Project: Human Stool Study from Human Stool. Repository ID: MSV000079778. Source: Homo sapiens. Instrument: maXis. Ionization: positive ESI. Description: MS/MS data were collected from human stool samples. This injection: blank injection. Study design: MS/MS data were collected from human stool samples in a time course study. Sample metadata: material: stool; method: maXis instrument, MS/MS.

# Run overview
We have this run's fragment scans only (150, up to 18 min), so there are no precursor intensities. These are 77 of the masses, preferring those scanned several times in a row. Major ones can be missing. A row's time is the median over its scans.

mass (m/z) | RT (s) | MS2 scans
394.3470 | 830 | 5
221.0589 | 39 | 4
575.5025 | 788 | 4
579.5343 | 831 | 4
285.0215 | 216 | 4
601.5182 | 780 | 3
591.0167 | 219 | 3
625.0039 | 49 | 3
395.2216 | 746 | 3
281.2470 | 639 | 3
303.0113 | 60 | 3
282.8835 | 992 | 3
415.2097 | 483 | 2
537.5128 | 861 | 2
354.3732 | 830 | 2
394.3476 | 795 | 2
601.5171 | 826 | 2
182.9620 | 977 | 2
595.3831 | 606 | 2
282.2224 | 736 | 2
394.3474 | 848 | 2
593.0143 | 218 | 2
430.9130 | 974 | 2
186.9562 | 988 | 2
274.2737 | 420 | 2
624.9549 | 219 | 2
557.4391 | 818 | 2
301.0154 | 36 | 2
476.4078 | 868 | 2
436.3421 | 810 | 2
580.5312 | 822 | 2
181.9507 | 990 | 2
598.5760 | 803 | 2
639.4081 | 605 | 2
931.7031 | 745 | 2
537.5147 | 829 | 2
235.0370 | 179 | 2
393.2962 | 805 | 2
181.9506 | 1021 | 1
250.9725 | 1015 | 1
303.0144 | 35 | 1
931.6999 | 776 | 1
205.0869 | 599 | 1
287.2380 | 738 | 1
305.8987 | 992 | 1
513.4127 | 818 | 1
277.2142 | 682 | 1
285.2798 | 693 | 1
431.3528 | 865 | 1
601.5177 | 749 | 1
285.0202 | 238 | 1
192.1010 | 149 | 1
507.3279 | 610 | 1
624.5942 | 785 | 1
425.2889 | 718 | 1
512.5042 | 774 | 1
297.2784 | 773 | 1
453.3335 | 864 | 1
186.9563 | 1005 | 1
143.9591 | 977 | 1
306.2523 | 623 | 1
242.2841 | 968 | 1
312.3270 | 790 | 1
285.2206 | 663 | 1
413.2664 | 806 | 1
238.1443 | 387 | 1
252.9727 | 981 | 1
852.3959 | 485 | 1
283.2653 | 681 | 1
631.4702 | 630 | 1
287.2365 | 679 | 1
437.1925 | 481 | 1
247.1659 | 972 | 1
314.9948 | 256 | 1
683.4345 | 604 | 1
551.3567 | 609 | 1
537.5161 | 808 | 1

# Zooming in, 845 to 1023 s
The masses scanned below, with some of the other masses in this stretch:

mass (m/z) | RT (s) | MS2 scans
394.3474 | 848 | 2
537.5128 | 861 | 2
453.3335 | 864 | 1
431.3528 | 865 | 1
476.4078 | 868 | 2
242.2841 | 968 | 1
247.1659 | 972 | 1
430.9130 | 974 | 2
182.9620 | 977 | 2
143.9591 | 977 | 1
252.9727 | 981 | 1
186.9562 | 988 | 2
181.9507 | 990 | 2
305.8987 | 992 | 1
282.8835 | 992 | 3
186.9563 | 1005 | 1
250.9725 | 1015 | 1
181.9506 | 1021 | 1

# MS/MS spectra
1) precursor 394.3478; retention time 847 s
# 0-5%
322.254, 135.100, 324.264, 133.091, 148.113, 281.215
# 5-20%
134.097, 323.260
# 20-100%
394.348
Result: [M+H]+ of C28H43N, probably DODPA, CC(C)(C)CC(C)(C)c1ccc(Nc2ccc(C(C)(C)CC(C)(C)C)cc2)cc1.
Candidates for C28H43N [M+H]+, with the chance of each:
  DODPA, CC(C)(C)CC(C)(C)c1ccc(Nc2ccc(C(C)(C)CC(C)(C)C)cc2)cc1 71%
  CCCCCC(C)(C)c1ccc(Nc2ccc(C(C)(C)CCCCC)cc2)cc1 12%
  CCC(C)(C)C(C)(C)c1ccc(Nc2ccc(C(C)(C)C(C)(C)CC)cc2)cc1 4%
  none of these 13%
Assigned peaks:
  394.348: C28H44N+ (precursor)
  322.254: C23H32N+ from *C(C)(C)c1ccc(Nc2ccc(C(C)(C)CC(C)(C)C)cc2)cc1
  134.097: C9H12N+

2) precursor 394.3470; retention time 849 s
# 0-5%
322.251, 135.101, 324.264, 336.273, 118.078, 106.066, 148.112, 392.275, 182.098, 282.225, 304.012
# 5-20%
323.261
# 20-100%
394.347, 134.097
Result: [M+H]+ of C28H43N, probably DODPA, CC(C)(C)CC(C)(C)c1ccc(Nc2ccc(C(C)(C)CC(C)(C)C)cc2)cc1.
Candidates for C28H43N [M+H]+, with the chance of each:
  DODPA, CC(C)(C)CC(C)(C)c1ccc(Nc2ccc(C(C)(C)CC(C)(C)C)cc2)cc1 70%
  CCCCCC(C)(C)c1ccc(Nc2ccc(C(C)(C)CCCCC)cc2)cc1 12%
  CCC(C)(C)C(C)(C)c1ccc(Nc2ccc(C(C)(C)C(C)(C)CC)cc2)cc1 4%
  none of these 14%
Assigned peaks:
  394.347: C28H44N+ (precursor)
  322.251: C23H32N+ from *C(C)(C)c1ccc(Nc2ccc(C(C)(C)CC(C)(C)C)cc2)cc1
  134.097: C9H12N+

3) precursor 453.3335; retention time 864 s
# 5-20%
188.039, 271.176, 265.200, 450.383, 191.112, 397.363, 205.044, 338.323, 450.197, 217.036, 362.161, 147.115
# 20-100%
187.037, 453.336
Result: Best ion formula, uncertain: C30H45O3+. A better scan would help confirm this. Much of the strong signal is not assigned to this ion.

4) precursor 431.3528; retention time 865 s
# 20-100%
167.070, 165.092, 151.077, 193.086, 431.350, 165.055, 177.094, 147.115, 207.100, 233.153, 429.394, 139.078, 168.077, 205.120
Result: Best ion formula, uncertain: C28H47O3+.
Assigned peaks:
  431.350: C28H47O3+ (precursor)
  233.153: C15H21O2+
  207.100: C12H15O3+
  205.120: C13H17O2+
  193.086: C11H13O3+
  167.070: C9H11O3+
  165.092: C10H13O2+
  165.055: C9H9O3+
  151.077: C9H11O2+

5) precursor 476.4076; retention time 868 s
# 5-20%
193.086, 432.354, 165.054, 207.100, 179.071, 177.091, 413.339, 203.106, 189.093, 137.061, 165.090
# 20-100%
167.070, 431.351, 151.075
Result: Losses from the precursor: C2H7N to 431.351. Ranked ion formulas (unconfirmed): C30H54NO3+ 0.69. The first would be C30H53NO3 as [M+H]+. If C30H54NO3+: fragment formulas: 431.351 C28H47O3+, 413.339 C28H45O2+, 207.100 C12H15O3+, 203.106 C13H15O2+, 193.086 C11H13O3+, 189.093 C12H13O2+, 179.071 C10H11O3+, 177.091 C11H13O2+, 167.070 C9H11O3+, 165.090 C10H13O2+, 165.054 C9H9O3+, 151.075 C9H11O2+, 137.061 C8H9O2+. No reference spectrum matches.

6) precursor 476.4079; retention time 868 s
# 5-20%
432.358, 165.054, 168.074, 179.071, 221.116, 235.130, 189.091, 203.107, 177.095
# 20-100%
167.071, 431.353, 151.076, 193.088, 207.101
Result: Losses from the precursor: C2H7N to 431.353. Ranked ion formulas (unconfirmed): C30H54NO3+ 0.57. The first would be C30H53NO3 as [M+H]+. If C30H54NO3+: peaks explained: 431.353 C28H47O3+, 235.130 C14H19O3+, 221.116 C13H17O3+, 207.101 C12H15O3+, 203.107 C13H15O2+, 189.091 C12H13O2+, 179.071 C10H11O3+, 167.071 C9H11O3+, 165.054 C9H9O3+, 151.076 C9H11O2+. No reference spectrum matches.

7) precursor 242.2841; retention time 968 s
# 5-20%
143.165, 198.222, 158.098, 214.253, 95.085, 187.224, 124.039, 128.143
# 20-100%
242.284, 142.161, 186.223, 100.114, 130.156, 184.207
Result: Tentatively Tetrabutylammonium, CCCC[N+](CCCC)(CCCC)CCCC (C16H36N, [M]+). A better scan would help confirm this.
Candidates for C16H36N [M]+, with the chance of each:
  Tetrabutylammonium, CCCC[N+](CCCC)(CCCC)CCCC 54%
  butyl-ethyl-dipentylazanium, CCCCC[N+](CC)(CCCC)CCCCC 4%
  tributyl(2-methylpropyl)azanium, CCCC[N+](CCCC)(CCCC)CC(C)C 4%
  dibutyl-bis(2-methylpropyl)azanium, CCCC[N+](CCCC)(CC(C)C)CC(C)C 4%
  none of these 34%
Assigned peaks:
  242.284: C16H36N+ (precursor)
  214.253: C14H32N+
  198.222: C13H28N+
  186.223: C12H28N+
  184.207: C12H26N+
  142.161: C9H20N+
  128.143: C8H18N+

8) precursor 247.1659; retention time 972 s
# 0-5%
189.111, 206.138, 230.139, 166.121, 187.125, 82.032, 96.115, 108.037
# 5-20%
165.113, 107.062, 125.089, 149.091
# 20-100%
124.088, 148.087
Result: Best ion formula, uncertain: C12H19N6+.
Assigned peaks:
  165.113: C8H13N4+
  148.087: C8H10N3+
  124.088: C6H10N3+
  107.062: C6H7N2+

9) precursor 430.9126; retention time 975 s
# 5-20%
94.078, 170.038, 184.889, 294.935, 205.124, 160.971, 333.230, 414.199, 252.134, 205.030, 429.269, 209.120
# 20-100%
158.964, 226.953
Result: Likely salt cluster ion. A better scan would help confirm this.

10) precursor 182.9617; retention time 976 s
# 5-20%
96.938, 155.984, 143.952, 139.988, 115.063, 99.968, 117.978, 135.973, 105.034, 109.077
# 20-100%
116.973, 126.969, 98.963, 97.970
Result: Likely inorganic or metal-containing ion. A better scan would help confirm this.

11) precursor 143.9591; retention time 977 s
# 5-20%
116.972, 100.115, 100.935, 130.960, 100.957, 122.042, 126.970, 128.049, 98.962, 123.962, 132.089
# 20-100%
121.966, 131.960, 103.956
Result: Likely inorganic or metal-containing ion.

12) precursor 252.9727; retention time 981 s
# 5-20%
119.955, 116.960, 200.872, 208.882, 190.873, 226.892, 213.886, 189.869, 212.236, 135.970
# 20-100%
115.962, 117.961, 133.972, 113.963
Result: Likely inorganic or metal-containing ion.

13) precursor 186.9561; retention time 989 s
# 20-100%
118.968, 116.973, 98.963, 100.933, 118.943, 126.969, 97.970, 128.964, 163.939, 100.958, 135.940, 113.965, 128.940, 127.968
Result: Likely inorganic or metal-containing ion. A better scan would help confirm this.

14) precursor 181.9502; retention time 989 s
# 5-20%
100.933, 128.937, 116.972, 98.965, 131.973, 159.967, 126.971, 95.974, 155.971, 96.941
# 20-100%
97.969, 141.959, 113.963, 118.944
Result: Likely inorganic or metal-containing ion.

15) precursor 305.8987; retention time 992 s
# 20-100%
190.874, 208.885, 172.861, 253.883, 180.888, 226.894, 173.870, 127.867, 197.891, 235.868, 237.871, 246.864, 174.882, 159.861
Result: Likely inorganic or metal-containing ion.

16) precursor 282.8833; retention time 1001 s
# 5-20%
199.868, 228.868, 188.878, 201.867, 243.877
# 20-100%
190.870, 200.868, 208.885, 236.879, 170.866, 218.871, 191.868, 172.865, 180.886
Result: Likely inorganic or metal-containing ion. A better scan would help confirm this.

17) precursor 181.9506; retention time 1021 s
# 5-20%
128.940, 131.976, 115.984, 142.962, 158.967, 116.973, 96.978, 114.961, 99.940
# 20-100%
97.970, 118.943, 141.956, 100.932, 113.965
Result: Likely inorganic or metal-containing ion. A better scan would help confirm this.

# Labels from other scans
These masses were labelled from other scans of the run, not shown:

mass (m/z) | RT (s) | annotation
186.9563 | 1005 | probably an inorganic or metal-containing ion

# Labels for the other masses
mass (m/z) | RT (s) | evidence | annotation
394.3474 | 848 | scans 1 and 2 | likely DODPA, C28H43N [M+H]+, usually a lab contaminant
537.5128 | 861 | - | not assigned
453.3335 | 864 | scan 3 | tentatively C30H45O3+ (the spectrum may be mixed)
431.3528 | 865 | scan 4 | tentatively C28H47O3+
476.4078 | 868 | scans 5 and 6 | not assigned
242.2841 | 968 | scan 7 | tentatively Tetrabutylammonium, C16H36N [M]+, usually a lab contaminant
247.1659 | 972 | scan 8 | tentatively C12H19N6+
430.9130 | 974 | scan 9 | probably a salt cluster ion
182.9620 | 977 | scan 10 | probably an inorganic or metal-containing ion
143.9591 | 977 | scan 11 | probably an inorganic or metal-containing ion
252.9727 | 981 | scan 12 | probably an inorganic or metal-containing ion
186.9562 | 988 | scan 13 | probably an inorganic or metal-containing ion
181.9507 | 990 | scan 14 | probably an inorganic or metal-containing ion
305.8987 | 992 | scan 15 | probably an inorganic or metal-containing ion
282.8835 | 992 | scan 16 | probably an inorganic or metal-containing ion
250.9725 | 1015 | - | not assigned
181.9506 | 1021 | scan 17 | probably an inorganic or metal-containing ion